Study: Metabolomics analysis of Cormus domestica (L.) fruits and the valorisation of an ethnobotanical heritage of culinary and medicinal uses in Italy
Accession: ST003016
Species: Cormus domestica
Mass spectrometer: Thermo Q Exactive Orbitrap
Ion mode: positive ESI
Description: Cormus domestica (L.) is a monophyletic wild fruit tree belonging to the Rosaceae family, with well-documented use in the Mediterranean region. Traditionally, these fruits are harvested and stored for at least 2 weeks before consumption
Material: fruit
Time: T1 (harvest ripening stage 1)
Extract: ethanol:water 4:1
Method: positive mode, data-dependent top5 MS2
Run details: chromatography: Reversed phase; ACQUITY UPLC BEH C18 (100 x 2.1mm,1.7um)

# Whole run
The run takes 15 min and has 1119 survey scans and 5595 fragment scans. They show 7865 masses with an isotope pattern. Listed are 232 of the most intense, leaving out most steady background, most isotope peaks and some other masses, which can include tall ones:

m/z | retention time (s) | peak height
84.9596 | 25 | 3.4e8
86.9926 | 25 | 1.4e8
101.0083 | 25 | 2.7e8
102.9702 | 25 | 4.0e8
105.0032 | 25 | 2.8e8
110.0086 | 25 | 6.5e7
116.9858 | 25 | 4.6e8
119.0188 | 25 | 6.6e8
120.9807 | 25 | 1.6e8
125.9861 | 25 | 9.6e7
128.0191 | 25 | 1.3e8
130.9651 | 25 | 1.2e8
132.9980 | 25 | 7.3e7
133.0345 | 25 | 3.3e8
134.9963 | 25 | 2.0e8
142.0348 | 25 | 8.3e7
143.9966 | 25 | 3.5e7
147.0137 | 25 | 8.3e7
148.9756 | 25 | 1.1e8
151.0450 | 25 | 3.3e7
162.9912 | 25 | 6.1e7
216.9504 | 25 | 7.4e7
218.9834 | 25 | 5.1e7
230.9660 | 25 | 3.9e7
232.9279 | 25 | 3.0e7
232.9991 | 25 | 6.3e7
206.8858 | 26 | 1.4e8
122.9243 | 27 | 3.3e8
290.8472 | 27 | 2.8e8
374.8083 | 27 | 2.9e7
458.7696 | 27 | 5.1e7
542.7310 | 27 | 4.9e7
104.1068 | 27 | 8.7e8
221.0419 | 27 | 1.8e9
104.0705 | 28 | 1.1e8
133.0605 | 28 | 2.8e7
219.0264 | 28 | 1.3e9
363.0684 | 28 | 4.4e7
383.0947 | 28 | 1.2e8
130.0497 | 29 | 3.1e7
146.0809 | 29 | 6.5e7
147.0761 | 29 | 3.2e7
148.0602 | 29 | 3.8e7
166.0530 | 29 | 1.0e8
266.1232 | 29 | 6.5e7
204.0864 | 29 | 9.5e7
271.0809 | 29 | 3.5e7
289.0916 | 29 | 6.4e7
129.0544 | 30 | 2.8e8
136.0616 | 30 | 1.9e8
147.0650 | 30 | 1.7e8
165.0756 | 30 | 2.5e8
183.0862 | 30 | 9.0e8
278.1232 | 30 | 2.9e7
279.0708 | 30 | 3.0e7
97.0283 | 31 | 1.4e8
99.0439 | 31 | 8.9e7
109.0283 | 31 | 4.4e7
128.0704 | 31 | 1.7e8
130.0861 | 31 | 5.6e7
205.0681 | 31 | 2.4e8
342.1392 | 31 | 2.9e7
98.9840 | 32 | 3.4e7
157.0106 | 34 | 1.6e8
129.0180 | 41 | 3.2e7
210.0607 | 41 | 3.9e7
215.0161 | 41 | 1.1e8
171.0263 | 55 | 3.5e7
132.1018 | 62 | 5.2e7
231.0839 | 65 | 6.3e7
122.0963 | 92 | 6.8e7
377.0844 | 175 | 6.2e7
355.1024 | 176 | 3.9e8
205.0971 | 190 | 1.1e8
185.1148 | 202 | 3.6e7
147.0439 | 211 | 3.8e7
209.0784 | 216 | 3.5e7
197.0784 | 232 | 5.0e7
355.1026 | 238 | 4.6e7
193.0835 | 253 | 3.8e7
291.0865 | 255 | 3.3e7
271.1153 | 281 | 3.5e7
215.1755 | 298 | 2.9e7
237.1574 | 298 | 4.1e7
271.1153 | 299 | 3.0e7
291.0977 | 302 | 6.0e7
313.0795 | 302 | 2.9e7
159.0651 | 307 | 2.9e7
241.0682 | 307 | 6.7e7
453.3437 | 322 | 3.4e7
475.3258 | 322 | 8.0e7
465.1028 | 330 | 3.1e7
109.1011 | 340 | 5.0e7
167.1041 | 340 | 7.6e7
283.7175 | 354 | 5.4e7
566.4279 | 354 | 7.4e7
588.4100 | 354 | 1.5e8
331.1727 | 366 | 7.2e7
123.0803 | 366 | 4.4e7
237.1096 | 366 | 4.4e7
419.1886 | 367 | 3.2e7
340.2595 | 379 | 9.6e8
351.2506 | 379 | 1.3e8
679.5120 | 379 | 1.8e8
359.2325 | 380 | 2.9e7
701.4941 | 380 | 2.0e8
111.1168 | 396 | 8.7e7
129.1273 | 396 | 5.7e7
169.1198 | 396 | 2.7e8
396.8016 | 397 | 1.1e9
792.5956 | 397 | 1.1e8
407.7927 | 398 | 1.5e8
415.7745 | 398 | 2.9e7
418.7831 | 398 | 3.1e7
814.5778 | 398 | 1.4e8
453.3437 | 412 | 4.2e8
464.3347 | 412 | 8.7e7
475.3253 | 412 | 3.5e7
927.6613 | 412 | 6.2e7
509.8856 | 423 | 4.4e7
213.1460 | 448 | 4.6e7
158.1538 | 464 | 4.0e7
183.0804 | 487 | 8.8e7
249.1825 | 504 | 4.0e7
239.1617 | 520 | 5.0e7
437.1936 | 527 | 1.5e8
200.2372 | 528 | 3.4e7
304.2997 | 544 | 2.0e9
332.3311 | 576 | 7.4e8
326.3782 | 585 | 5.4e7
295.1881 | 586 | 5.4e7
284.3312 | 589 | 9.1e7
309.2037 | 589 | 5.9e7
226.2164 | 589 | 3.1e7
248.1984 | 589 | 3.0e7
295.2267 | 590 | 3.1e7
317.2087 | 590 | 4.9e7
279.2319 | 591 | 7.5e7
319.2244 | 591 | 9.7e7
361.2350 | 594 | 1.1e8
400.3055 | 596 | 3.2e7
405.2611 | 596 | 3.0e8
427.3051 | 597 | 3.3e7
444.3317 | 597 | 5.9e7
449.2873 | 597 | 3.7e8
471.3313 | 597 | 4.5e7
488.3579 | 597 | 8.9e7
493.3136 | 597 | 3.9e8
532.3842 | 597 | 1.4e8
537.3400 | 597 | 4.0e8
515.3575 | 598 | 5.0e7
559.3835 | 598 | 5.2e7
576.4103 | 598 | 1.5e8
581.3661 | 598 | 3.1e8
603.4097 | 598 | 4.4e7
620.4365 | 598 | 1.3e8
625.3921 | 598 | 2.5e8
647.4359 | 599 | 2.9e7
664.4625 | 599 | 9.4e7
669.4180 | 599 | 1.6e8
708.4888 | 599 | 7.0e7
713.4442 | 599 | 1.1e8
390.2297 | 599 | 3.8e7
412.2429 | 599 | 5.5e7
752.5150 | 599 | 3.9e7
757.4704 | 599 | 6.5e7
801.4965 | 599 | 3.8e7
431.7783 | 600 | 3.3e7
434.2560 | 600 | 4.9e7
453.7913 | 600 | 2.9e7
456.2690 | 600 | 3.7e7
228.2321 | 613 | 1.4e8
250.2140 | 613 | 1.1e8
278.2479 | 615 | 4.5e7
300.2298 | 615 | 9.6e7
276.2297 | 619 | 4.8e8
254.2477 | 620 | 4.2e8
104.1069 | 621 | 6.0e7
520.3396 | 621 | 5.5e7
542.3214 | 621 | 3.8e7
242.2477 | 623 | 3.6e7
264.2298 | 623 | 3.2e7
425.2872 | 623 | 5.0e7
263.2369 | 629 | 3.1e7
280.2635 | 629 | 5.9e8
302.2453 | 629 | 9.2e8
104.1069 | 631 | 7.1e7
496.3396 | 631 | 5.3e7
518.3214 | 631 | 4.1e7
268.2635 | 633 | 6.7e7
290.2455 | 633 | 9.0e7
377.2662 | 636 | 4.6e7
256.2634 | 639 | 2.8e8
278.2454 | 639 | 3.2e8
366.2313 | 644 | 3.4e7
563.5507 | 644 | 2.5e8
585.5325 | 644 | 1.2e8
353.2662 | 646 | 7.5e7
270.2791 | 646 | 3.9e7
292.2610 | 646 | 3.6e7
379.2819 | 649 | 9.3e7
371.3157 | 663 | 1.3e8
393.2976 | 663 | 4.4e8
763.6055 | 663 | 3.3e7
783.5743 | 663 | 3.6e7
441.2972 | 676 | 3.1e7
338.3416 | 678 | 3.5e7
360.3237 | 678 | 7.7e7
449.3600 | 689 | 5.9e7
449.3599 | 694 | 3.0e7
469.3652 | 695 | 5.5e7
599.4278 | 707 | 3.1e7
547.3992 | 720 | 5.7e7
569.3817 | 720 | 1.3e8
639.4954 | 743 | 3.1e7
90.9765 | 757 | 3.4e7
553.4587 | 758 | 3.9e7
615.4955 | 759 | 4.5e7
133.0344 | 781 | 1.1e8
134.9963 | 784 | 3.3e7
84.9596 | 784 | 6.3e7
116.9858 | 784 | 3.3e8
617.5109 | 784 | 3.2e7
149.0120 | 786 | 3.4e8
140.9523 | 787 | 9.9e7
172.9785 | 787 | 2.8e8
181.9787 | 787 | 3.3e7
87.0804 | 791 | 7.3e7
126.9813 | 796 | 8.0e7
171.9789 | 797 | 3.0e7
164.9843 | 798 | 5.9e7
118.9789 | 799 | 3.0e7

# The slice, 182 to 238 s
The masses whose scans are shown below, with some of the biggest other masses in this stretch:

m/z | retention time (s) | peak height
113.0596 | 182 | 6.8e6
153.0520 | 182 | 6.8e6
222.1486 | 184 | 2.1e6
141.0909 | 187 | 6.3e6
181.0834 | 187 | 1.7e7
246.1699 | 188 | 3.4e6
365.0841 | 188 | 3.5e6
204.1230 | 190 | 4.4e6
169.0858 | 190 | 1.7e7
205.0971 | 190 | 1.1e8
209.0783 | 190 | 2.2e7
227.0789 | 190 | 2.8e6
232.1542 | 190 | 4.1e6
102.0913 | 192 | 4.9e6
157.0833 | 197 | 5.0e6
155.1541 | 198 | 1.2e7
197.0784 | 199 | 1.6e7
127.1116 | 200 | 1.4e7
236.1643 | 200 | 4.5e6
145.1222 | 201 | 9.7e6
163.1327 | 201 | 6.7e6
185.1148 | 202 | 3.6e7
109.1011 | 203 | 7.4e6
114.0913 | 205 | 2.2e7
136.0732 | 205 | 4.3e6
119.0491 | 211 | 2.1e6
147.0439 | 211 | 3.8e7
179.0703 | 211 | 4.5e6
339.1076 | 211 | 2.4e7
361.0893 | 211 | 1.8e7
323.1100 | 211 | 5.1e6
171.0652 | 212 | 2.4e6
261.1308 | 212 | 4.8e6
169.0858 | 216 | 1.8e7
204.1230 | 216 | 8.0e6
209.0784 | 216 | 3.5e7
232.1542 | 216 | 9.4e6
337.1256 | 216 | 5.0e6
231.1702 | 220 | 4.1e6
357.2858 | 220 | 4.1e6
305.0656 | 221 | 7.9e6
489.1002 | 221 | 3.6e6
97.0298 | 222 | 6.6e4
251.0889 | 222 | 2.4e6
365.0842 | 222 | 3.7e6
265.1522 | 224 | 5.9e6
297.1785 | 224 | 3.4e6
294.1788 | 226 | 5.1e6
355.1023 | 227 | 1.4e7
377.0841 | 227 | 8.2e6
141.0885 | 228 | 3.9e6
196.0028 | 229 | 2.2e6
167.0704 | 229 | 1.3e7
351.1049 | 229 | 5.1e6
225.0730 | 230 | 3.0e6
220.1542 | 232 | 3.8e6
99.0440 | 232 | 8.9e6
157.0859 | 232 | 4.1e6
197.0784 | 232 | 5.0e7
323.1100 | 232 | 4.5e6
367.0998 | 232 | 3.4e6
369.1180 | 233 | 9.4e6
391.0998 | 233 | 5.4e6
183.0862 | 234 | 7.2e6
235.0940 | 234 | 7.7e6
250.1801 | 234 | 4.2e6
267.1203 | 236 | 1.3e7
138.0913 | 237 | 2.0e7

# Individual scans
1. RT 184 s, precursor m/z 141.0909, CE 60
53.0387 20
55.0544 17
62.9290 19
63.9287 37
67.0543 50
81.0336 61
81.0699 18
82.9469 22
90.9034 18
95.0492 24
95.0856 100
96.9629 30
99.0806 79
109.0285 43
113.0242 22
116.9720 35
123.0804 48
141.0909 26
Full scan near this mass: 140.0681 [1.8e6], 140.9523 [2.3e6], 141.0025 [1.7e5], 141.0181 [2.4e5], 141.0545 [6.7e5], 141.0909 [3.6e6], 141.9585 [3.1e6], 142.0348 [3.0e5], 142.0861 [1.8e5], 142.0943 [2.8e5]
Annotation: C8H13O2+; most likely C8H12O2 as [M+H]+. No structure assigned.
Fragment ions: 53.0387: C4H5+; 55.0544: C4H7+; 67.0543: C5H7+; 81.0336: C5H5O+; 81.0699: C6H9+; 95.0492: C6H7O+; 95.0856: C7H11+; 99.0806: C6H11O+; 123.0804: C8H11O+; 141.0909: C8H13O2+ precursor

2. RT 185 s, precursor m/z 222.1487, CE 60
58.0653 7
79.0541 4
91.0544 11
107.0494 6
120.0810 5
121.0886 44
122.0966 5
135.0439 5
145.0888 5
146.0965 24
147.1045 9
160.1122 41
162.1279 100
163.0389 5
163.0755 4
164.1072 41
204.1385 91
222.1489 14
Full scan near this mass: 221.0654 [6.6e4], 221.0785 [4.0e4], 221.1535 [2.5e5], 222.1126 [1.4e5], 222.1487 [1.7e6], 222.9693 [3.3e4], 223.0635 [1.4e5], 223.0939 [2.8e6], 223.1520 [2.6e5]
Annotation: Composition C13H20NO2+; not identified further. Class: Pyridines and derivatives.
Fragment ions: 58.0653: C3H8N+; 79.0541: C6H7+; 91.0544: C7H7+; 107.0494: C7H7O+; 120.0810: C8H10N+; 121.0886: C8H11N+•; 122.0966: C8H12N+; 135.0439: C8H7O2+; 146.0965: C10H12N+; 160.1122: C11H14N+; 162.1279: C11H16N+; 163.0755: C10H11O2+; 164.1072: C10H14NO+; 204.1385: C13H18NO+; 222.1489: C13H20NO2+ precursor

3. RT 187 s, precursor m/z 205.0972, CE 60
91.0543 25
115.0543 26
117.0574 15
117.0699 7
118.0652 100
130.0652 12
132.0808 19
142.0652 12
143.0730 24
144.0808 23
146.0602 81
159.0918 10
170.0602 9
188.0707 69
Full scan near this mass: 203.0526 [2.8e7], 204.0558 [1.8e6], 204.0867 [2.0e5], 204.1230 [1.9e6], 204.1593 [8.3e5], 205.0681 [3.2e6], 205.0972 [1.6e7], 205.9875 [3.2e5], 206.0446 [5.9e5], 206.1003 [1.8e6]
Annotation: C11H12N2O2, seen as [M+H]+. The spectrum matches Tryptophan, NC(Cc1c[nH]c2ccccc12)C(=O)O (MSI level 2). Class: Indoles and derivatives.
Fragment ions: 91.0543: C7H7+; 115.0543: C9H7+; 117.0574: C8H7N+•; 118.0652: C8H8N+ from *c1c[nH]c2ccccc12; 130.0652: C9H8N+ indolylmethyl (quinolinium); 132.0808: C9H10N+ from *Cc1c[nH]c2ccccc12; 142.0652: C10H8N+; 143.0730: C10H9N+•; 144.0808: C10H10N+; 146.0602: C9H8NO+; 159.0918: C10H11N2+ tryptophan immonium; 170.0602: C11H8NO+; 188.0707: C11H10NO2+

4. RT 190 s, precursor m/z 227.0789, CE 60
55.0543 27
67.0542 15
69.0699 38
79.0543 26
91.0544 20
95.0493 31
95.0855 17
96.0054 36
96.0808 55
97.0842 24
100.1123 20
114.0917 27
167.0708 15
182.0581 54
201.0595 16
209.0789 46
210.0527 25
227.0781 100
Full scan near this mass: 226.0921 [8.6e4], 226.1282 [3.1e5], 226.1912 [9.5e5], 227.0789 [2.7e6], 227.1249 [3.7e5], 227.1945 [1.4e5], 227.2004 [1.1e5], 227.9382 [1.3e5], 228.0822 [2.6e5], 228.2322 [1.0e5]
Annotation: Elutes with scan 3, and the two masses fit one molecule, C11H12N2O2, as [M+H]+ there and [M+Na]+ here. Likely Tryptophan, NC(Cc1c[nH]c2ccccc12)C(=O)O (C11H12N2O2, [M+Na]+). Class: Indoles and derivatives. Another ion of the same compound would help confirm this.
Fragment ions: 55.0543: C4H7+; 67.0542: C5H7+; 69.0699: C5H9+; 79.0543: C6H7+; 91.0544: C7H7+; 95.0493: C6H7O+; 95.0855: C7H11+; 96.0054: C2H3NNaO2+; 96.0808: C6H10N+; 167.0708: C10H10NNa+•; 182.0581: C10H9NNaO+; 210.0527: C11H9NNaO2+; 227.0781: C11H12N2NaO2+ precursor

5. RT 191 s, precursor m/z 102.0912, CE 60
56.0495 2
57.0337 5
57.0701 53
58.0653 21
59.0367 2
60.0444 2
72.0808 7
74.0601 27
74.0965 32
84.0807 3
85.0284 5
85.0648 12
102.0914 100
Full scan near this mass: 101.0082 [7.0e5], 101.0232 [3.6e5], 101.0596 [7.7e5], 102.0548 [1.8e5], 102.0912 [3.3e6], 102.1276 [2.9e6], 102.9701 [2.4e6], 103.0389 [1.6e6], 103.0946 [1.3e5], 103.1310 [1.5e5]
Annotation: Composition C5H12NO+; not identified further. Class: Fatty Acyls.
Fragment ions: 56.0495: C3H6N+; 57.0337: C3H5O+; 57.0701: C4H9+; 58.0653: C3H8N+; 60.0444: C2H6NO+; 72.0808: C4H10N+; 74.0601: C3H8NO+; 74.0965: C4H12N+; 84.0807: C5H10N+; 85.0648: C5H9O+; 102.0914: C5H12NO+ precursor

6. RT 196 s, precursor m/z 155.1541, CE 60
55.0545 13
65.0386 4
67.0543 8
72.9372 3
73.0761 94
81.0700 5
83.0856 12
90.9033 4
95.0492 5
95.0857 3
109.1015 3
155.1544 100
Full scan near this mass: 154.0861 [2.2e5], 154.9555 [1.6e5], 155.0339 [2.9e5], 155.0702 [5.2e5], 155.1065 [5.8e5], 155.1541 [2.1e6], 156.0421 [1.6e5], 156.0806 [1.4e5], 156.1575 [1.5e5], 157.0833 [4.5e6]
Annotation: Composition C9H19N2+; not identified further. Class: Organonitrogen compounds.
Fragment ions: 55.0545: C4H7+; 65.0386: C5H5+; 67.0543: C5H7+; 73.0761: C3H9N2+; 81.0700: C6H9+; 83.0856: C6H11+; 155.1544: C9H19N2+ precursor

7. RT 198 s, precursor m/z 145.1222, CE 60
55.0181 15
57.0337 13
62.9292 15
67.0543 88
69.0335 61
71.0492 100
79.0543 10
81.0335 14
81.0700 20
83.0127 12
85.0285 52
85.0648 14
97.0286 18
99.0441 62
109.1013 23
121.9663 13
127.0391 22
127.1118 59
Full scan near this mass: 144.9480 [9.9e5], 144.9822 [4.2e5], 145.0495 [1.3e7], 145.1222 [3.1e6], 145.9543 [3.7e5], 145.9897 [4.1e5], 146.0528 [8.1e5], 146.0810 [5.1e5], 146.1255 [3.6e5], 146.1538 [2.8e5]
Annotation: C8H17O2+; most likely C8H16O2 as [M+H]+. No structure assigned.
Fragment ions: 55.0181: C3H3O+; 57.0337: C3H5O+; 67.0543: C5H7+; 69.0335: C4H5O+; 71.0492: C4H7O+; 79.0543: C6H7+; 81.0700: C6H9+; 85.0648: C5H9O+; 109.1013: C8H13+; 127.1118: C8H15O+

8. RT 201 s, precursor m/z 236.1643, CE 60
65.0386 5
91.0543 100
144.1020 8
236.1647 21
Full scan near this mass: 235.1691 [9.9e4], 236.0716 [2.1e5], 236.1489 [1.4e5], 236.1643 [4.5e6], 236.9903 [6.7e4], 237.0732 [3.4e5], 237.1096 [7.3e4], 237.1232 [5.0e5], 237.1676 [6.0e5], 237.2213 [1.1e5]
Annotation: C14H22NO2+; most likely C14H22NO2 as [M]+. No structure assigned.
Structure candidates for C14H22NO2 [M]+, most likely first: C[N+](C)(CCCCC(=O)O)Cc1ccccc1 (in silico) 0.17; not listed 0.83
Fragment ions: 65.0386: C5H5+; 91.0543: C7H7+; 144.1020: C7H14NO2+; 236.1647: C14H22NO2+ precursor

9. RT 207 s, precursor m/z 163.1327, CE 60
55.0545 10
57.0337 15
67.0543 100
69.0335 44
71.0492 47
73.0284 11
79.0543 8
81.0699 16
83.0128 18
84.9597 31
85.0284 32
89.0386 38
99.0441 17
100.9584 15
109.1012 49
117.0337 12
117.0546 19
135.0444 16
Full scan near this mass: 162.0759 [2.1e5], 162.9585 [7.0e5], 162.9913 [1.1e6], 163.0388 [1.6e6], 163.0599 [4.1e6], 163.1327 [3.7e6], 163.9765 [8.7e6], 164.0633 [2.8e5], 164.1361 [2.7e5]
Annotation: C8H19O3+; most likely C8H18O3 as [M+H]+. No structure assigned.
Fragment ions: 55.0545: C4H7+; 57.0337: C3H5O+; 67.0543: C5H7+; 69.0335: C4H5O+; 71.0492: C4H7O+; 73.0284: C3H5O2+; 79.0543: C6H7+; 81.0699: C6H9+; 109.1012: C8H13+

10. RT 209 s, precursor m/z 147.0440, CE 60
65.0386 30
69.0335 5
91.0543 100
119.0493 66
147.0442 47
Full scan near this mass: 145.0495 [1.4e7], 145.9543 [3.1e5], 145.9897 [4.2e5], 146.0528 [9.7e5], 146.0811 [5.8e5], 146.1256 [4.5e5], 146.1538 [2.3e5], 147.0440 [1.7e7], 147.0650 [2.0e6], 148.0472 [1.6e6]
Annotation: Composition C9H7O2+; not identified further. May be an in-source fragment.
Fragment ions: 65.0386: C5H5+; 91.0543: C7H7+; 119.0493: C8H7O+; 147.0442: C9H7O2+ precursor

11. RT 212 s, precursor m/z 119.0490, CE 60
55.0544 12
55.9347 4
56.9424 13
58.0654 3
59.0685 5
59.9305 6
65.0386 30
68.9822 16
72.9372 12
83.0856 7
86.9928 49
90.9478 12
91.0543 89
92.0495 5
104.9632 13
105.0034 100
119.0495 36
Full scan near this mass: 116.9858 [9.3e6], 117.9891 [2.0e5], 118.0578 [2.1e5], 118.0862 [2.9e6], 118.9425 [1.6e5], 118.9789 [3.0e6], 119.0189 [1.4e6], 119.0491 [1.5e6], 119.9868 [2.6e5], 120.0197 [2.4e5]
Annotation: Elutes with scan 10, whose fragments include this mass, so it may be a piece formed before the scan. Without that clue: Composition C8H7O+; not identified further. May be an in-source fragment. The spectrum may be mixed.

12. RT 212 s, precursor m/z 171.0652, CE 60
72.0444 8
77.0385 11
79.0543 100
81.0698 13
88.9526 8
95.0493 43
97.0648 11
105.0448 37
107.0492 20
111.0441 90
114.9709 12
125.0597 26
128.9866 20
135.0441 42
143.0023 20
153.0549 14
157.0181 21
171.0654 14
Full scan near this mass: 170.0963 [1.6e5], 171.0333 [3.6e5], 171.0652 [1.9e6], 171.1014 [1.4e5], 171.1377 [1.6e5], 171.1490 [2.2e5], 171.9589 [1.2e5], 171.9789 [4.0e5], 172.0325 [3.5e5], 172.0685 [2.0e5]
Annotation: C8H11O4+; most likely C8H10O4 as [M+H]+. No structure assigned.
Fragment ions: 77.0385: C6H5+; 79.0543: C6H7+; 81.0698: C6H9+; 95.0493: C6H7O+; 97.0648: C6H9O+; 107.0492: C7H7O+; 111.0441: C6H7O2+; 125.0597: C7H9O2+; 135.0441: C8H7O2+; 153.0549: C8H9O3+; 171.0654: C8H11O4+ precursor

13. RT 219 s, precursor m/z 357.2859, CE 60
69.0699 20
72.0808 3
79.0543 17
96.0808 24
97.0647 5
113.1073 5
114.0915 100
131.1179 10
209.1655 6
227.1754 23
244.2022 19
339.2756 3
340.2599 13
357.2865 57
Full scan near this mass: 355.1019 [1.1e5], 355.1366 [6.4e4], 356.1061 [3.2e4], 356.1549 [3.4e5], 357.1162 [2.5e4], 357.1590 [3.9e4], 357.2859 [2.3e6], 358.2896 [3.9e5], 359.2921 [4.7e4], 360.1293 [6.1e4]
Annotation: C18H37N4O3+; most likely C18H36N4O3 as [M+H]+. No structure assigned.
Structure candidates for C18H36N4O3 [M+H]+, most likely first: NCCCCCC(=O)NCCCCCC(=O)NCCCCCC(N)=O (in silico) 0.21; not listed 0.79
Fragment ions: 69.0699: C5H9+; 79.0543: C6H7+; 96.0808: C6H10N+; 97.0647: C6H9O+; 113.1073: C6H13N2+; 114.0915: C6H12NO+; 131.1179: C6H15N2O+; 209.1655: C12H21N2O+; 227.1754: C12H23N2O2+; 244.2022: C12H26N3O2+; 340.2599: C18H34N3O3+; 357.2865: C18H37N4O3+ precursor

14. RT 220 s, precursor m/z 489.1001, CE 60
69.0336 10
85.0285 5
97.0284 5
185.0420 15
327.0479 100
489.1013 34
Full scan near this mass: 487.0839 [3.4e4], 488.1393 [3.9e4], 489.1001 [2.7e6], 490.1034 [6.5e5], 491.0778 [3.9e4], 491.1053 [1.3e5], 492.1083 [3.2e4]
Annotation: C21H22NaO12+; most likely C21H22O12 as [M+Na]+. No structure assigned.
Fragment ions: 69.0336: C4H5O+; 85.0285: C4H5O2+; 97.0284: C5H5O2+; 185.0420: C6H10NaO5+; 327.0479: C15H12NaO7+; 489.1013: C21H22NaO12+ precursor

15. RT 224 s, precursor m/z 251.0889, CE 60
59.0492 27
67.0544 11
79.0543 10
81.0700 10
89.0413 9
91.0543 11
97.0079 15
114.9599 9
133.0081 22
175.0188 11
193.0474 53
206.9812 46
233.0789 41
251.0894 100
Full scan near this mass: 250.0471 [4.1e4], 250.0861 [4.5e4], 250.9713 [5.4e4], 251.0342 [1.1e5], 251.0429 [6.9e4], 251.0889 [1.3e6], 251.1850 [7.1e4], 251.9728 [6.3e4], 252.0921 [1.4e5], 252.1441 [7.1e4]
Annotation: Precursor loses H2O to 233.0789. Small ions: 91.0543 C7H7+, 81.0700 C6H9+, 79.0543 C6H7+, 67.0544 C5H7+, 59.0492 C3H7O+.

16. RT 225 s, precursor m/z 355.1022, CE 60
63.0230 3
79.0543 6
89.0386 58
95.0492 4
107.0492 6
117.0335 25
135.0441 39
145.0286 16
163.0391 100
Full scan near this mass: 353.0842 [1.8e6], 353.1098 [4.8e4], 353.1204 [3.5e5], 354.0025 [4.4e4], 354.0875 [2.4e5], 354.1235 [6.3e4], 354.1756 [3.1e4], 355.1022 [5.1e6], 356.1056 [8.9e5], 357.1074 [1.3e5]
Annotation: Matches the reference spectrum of Chlorogenic Acid. Formula C16H18O9, ion [M+H]+, structure c1(O)ccc(C=CC(=O)OC2CC(O)(C(=O)O)CC(O)C2O)cc1O. Ambiguous: Cryptochlorogenic acid (O=C(C=Cc1ccc(O)c(O)c1)OC1C(O)CC(O)(C(=O)O)CC1O) fits too. Class: Organic oxygen compounds > Organooxygen compounds.
Fragment ions: 63.0230: C5H3+; 79.0543: C6H7+; 89.0386: C7H5+; 95.0492: C6H7O+; 107.0492: C7H7O+; 117.0335: C8H5O+; 135.0441: C8H7O2+; 145.0286: C9H5O2+; 163.0391: C9H7O3+

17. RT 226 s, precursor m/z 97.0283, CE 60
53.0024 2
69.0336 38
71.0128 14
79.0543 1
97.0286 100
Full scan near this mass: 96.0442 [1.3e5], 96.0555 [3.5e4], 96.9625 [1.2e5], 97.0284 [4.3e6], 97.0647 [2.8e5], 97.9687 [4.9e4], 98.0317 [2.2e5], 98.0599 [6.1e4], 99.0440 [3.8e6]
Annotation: Composition C5H5O2+; not identified further.
Fragment ions: 53.0024: C3HO+; 69.0336: C4H5O+; 71.0128: C3H3O2+; 97.0286: C5H5O2+ precursor

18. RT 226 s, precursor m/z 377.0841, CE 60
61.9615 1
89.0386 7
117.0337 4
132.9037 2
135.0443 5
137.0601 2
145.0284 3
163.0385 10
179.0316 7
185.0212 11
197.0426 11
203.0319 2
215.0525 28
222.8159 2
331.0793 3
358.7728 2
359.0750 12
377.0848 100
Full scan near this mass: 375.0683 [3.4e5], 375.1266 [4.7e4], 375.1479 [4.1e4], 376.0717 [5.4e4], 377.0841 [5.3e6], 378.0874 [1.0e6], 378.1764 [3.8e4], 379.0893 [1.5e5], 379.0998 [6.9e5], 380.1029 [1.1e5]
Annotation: Comes out with scan 16, and the two masses fit one molecule, C16H18O9, as [M+H]+ there and [M+Na]+ here. Tentative: Chlorogenic Acid (C16H18O9, [M+Na]+), O=C(C=Cc1ccc(O)c(O)c1)OC1CC(O)(C(=O)O)CC(O)C1O, or a close isomer. Class: Organooxygen compounds.
Fragment ions: 163.0385: C9H7O3+; 179.0316: C7H8NaO4+; 185.0212: C9H6NaO3+; 197.0426: C7H10NaO5+; 215.0525: C7H12NaO6+; 359.0750: C16H16NaO8+; 377.0848: C16H18NaO9+ precursor

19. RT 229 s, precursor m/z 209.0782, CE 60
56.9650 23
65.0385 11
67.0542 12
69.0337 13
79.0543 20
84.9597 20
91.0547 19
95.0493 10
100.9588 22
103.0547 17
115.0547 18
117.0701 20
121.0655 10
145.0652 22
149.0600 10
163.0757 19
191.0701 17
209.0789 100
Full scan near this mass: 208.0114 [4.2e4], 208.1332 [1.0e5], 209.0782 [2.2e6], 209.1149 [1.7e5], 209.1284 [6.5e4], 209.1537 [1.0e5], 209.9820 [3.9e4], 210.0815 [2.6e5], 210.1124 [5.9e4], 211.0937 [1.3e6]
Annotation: Ion formula probably C9H14NaO4+. Another ion of the same compound would help confirm this.
Fragment ions: 65.0385: C5H5+; 67.0542: C5H7+; 69.0337: C4H5O+; 79.0543: C6H7+; 91.0547: C7H7+; 95.0493: C6H7O+; 103.0547: C8H7+; 115.0547: C9H7+; 117.0701: C9H9+; 121.0655: C8H9O+; 149.0600: C9H9O2+; 209.0789: C9H14NaO4+ precursor

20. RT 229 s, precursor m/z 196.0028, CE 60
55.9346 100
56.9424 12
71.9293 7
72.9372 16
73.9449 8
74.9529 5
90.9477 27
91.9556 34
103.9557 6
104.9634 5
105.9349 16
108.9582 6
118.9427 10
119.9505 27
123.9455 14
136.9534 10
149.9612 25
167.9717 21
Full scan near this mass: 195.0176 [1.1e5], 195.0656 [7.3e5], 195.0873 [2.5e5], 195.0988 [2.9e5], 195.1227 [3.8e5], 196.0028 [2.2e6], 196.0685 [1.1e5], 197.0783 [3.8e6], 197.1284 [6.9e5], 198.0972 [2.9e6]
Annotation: Reads as inorganic or metal-containing ion.

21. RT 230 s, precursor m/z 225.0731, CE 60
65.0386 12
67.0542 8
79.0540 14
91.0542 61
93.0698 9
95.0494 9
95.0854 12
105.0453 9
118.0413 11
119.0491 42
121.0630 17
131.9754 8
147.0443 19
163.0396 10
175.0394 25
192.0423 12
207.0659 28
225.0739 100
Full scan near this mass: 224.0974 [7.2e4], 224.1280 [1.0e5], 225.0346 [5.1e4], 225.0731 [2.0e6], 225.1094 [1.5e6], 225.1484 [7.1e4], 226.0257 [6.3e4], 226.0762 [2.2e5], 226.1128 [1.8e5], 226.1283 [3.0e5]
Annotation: Composition C9H14NaO5+; not identified further. Another ion of the same compound would help confirm this.
Fragment ions: 65.0386: C5H5+; 67.0542: C5H7+; 79.0540: C6H7+; 91.0542: C7H7+; 93.0698: C7H9+; 95.0494: C6H7O+; 95.0854: C7H11+; 118.0413: C8H6O+•; 119.0491: C8H7O+; 121.0630: C6H10NaO+; 147.0443: C9H7O2+; 225.0739: C9H14NaO5+ precursor

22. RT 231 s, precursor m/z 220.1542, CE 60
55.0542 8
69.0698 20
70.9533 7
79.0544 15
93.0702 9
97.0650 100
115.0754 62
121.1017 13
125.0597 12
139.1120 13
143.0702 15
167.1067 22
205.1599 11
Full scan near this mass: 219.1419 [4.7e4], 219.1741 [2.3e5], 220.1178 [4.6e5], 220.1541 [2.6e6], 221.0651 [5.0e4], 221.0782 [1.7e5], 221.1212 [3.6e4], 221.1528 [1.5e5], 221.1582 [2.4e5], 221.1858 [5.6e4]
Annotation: Composition C10H22NO4+; not identified further.
Fragment ions: 55.0542: C4H7+; 69.0698: C5H9+; 79.0544: C6H7+; 93.0702: C7H9+; 97.0650: C6H9O+; 115.0754: C6H11O2+; 121.1017: C9H13+; 125.0597: C7H9O2+; 139.1120: C9H15O+; 143.0702: C7H11O3+; 167.1067: C10H15O2+

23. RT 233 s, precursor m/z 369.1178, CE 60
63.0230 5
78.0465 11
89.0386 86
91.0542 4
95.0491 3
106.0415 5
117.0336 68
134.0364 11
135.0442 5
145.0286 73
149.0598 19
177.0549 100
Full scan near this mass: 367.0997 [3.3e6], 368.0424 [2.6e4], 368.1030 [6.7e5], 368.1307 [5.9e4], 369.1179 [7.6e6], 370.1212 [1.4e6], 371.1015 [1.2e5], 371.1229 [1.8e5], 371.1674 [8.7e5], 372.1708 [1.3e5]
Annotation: 3-O-Feruloylquinic acid, C17H20O9, [M+H]+, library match (level 2). SMILES COc1cc(C=CC(=O)OC2CC(O)(C(=O)O)CC(O)C2O)ccc1O The spectrum does not separate it from 4-Feruloylquinic acid (COc1cc(C=CC(=O)OC2C(O)CC(O)(C(=O)O)CC2O)ccc1O). Class: Organic oxygen compounds / Organooxygen compounds.
Fragment ions: 89.0386: C7H5+; 91.0542: C7H7+; 117.0336: C8H5O+; 134.0364: C8H6O2+•; 135.0442: C8H7O2+; 145.0286: C9H5O2+; 149.0598: C9H9O2+; 177.0549: C10H9O3+

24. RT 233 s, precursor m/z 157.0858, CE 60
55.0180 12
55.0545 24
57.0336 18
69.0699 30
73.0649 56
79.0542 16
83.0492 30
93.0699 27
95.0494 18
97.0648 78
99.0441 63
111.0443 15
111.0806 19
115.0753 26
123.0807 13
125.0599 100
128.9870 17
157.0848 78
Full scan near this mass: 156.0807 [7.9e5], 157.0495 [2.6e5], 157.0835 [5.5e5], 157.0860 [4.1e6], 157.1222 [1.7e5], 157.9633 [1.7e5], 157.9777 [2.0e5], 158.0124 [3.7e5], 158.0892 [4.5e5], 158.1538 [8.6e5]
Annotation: Composition C8H13O3+; not identified further.
Fragment ions: 55.0180: C3H3O+; 55.0545: C4H7+; 57.0336: C3H5O+; 69.0699: C5H9+; 73.0649: C4H9O+; 79.0542: C6H7+; 83.0492: C5H7O+; 93.0699: C7H9+; 95.0494: C6H7O+; 97.0648: C6H9O+; 99.0441: C5H7O2+; 111.0443: C6H7O2+; 111.0806: C7H11O+; 115.0753: C6H11O2+; 125.0599: C7H9O2+; 157.0848: C8H13O3+ precursor

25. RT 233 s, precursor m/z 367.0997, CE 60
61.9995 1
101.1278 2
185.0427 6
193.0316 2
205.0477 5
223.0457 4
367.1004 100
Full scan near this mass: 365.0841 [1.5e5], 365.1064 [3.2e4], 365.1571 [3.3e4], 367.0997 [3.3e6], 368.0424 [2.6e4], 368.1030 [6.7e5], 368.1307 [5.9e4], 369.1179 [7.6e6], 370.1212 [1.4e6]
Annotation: C15H20NaO9+; most likely C15H20O9 as [M+Na]+. No structure assigned.
Fragment ions: 185.0427: C6H10NaO5+; 193.0316: C4H10NaO7+; 205.0477: C9H10NaO4+; 223.0457: C7H11O8+; 367.1004: C15H20NaO9+ precursor

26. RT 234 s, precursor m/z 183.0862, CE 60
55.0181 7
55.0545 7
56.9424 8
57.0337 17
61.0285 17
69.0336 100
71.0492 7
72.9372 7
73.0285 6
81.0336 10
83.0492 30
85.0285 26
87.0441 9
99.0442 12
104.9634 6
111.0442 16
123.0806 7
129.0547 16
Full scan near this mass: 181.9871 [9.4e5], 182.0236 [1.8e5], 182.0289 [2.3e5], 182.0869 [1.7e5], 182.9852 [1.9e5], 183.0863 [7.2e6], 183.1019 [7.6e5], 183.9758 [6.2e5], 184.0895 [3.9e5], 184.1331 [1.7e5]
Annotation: Formula C6H14O6, ion [M+H]+. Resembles Mannitol (OCC(O)C(O)C(O)C(O)CO) but not peak for peak; possibly an isomer. Belongs to Organic oxygen compounds / Organooxygen compounds.
Fragment ions: 55.0181: C3H3O+; 55.0545: C4H7+; 57.0337: C3H5O+; 61.0285: C2H5O2+; 69.0336: C4H5O+; 71.0492: C4H7O+; 73.0285: C3H5O2+; 81.0336: C5H5O+; 83.0492: C5H7O+; 85.0285: C4H5O2+; 87.0441: C4H7O2+; 99.0442: C5H7O2+; 111.0442: C6H7O2+; 129.0547: C6H9O3+

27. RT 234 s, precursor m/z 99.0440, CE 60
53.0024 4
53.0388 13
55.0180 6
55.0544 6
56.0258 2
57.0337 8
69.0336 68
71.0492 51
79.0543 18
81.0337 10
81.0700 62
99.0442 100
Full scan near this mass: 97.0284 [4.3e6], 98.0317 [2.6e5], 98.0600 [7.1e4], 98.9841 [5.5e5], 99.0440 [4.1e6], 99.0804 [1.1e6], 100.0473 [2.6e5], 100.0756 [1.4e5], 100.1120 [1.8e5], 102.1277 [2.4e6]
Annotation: Composition C5H7O2+; not identified further.
Structure candidates for C5H6O2 [M+H]+, most likely first: Furfuryl alcohol, OCc1ccco1 0.07; 2-oxopent-3-enal, CC=CC(=O)C=O 0.06; 2H-pyran-5-one, O=C1C=CCOC1 0.03; not listed 0.84
Fragment ions: 53.0024: C3HO+; 53.0388: C4H5+; 55.0180: C3H3O+; 55.0544: C4H7+; 57.0337: C3H5O+; 69.0336: C4H5O+; 71.0492: C4H7O+; 81.0337: C5H5O+; 99.0442: C5H7O2+ precursor

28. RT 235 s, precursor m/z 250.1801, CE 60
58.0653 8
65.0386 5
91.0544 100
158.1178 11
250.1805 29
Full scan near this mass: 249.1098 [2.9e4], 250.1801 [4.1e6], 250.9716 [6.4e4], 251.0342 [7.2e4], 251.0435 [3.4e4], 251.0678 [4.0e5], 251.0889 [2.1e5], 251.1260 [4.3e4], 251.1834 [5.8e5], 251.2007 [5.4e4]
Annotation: C15H24NO2+; most likely C15H24NO2 as [M]+. No structure assigned. Class: Benzene and substituted derivatives.
Structure candidates for C15H24NO2 [M]+, most likely first: C[N+](C)(CCCCCC(=O)O)Cc1ccccc1 (in silico) 0.23; not listed 0.77
Fragment ions: 58.0653: C3H8N+; 65.0386: C5H5+; 91.0544: C7H7+; 158.1178: C8H16NO2+; 250.1805: C15H24NO2+ precursor

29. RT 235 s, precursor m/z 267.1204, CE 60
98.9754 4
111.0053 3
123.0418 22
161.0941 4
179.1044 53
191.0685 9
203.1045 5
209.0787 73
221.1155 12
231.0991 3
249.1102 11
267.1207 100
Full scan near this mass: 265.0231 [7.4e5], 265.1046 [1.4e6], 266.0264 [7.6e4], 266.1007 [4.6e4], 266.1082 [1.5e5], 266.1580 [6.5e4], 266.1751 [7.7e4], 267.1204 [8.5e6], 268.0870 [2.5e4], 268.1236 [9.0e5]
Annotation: C12H20NaO5+; most likely C12H20O5 as [M+Na]+. No structure assigned.
Fragment ions: 111.0053: C3H4NaO3+; 123.0418: C5H8NaO2+; 161.0941: C9H14NaO+; 179.1044: C9H16NaO2+; 191.0685: C9H12NaO3+; 203.1045: C11H16NaO2+; 209.0787: C9H14NaO4+; 221.1155: C11H18NaO3+; 249.1102: C12H18NaO4+; 267.1207: C12H20NaO5+ precursor

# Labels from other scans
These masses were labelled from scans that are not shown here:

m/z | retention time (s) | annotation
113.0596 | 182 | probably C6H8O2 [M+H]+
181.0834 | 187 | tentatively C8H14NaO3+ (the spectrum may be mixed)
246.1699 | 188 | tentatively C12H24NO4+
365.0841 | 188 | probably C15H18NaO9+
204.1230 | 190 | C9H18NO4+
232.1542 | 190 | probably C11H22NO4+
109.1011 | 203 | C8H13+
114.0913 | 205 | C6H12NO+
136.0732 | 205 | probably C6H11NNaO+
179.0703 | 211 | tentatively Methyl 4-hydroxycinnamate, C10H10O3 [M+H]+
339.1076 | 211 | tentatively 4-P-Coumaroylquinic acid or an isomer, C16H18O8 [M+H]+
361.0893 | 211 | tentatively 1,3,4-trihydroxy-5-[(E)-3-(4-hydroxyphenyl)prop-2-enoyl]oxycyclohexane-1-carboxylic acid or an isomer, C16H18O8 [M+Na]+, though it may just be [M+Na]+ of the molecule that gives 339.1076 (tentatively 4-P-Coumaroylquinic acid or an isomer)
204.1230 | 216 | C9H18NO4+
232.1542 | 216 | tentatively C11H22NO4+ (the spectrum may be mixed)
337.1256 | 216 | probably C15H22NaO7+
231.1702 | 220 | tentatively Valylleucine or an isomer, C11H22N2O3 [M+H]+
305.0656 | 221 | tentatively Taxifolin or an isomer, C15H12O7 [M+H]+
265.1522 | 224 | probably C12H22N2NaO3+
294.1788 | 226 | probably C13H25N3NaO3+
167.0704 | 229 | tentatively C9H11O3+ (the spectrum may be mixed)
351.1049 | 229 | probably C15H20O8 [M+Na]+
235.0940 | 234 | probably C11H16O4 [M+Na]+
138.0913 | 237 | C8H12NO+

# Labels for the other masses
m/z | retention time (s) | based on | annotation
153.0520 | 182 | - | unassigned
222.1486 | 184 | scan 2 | C13H20NO2+
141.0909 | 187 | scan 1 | probably C8H12O2 [M+H]+
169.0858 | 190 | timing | probably [M+H-H2O]+ of the molecule that gives 204.1230 (C9H14O4)
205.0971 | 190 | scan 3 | putatively Tryptophan, C11H12N2O2 [M+H]+
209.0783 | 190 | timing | probably [M+Na]+ of the molecule that gives 204.1230 (C9H14O4)
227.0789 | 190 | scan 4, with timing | probably [M+Na]+ of the molecule that gives 205.0971 (putatively Tryptophan)
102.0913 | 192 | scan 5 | C5H12NO+
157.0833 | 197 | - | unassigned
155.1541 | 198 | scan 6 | C9H19N2+
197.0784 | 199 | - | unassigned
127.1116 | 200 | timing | probably [M+H-2H2O]+ of the molecule that gives 163.1327 (C8H18O3)
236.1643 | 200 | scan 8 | probably C14H22NO2 [M]+
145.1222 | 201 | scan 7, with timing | probably [M+H-H2O]+ of the molecule that gives 163.1327 (C8H18O3)
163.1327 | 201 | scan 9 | probably C8H18O3 [M+H]+
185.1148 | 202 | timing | probably [M+Na]+ of the molecule that gives 163.1327 (C8H18O3)
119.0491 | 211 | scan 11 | probably C8H7O+ (the spectrum may be mixed)
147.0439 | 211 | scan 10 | C9H7O2+
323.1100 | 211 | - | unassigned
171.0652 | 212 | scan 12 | probably C8H10O4 [M+H]+
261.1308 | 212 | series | likely a PEG-type polymer or detergent, in a series with steps of C2H4O
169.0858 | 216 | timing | probably [M+H-H2O]+ of the molecule that gives 204.1230 (C9H14O4)
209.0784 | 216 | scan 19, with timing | probably [M+Na]+ of the molecule that gives 204.1230 (C9H14O4)
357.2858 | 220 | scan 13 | probably C18H36N4O3 [M+H]+
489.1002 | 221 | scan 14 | probably C21H22O12 [M+Na]+
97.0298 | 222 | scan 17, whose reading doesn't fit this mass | unassigned
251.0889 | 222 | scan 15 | unassigned
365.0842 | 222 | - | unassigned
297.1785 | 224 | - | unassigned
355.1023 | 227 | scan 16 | putatively Chlorogenic Acid or an isomer, C16H18O9 [M+H]+
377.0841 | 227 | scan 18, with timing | probably [M+Na]+ of the molecule that gives 355.1023 (putatively Chlorogenic Acid or an isomer)
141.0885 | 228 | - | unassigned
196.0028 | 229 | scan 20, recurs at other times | probably an inorganic or metal-containing ion (perhaps background, or a peak's tail)
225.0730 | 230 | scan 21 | probably C9H14NaO5+
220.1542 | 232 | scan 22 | C10H22NO4+
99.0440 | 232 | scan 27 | C5H7O2+
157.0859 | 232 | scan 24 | C8H13O3+
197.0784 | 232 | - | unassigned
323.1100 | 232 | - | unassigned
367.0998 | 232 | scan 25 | probably C15H20O9 [M+Na]+
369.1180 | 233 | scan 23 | putatively 3-O-Feruloylquinic acid or an isomer, C17H20O9 [M+H]+
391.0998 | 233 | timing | probably [M+Na]+ of the molecule that gives 369.1180 (putatively 3-O-Feruloylquinic acid or an isomer)
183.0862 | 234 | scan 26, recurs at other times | tentatively Mannitol or an isomer, C6H14O6 [M+H]+ (perhaps background, or a peak's tail)
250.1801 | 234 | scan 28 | probably C15H24NO2 [M]+
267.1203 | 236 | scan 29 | probably C12H20O5 [M+Na]+

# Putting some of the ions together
- At 190 s, 3 masses probably come from one molecule, C9H14O4: 204.1230 [M+NH4]+, 209.0783 [M+Na]+ and 169.0858 [M+H-H2O]+.
- At 190 s, 2 masses probably come from one molecule, putatively Tryptophan (C11H12N2O2): 205.0971 [M+H]+ and 227.0789 [M+Na]+.
- At 201 s, 4 masses probably come from one molecule, C8H18O3: 163.1327 [M+H]+, 185.1148 [M+Na]+, 145.1222 [M+H-H2O]+ and 127.1116 [M+H-2H2O]+.
- At 216 s, 3 masses probably come from one molecule, C9H14O4: 204.1230 [M+NH4]+, 209.0784 [M+Na]+ and 169.0858 [M+H-H2O]+.
- At 227 s, 2 masses probably come from one molecule, putatively Chlorogenic Acid or an isomer (C16H18O9): 355.1023 [M+H]+ and 377.0841 [M+Na]+.
- At 233 s, 2 masses probably come from one molecule, putatively 3-O-Feruloylquinic acid or an isomer (C17H20O9): 369.1180 [M+H]+ and 391.0998 [M+Na]+.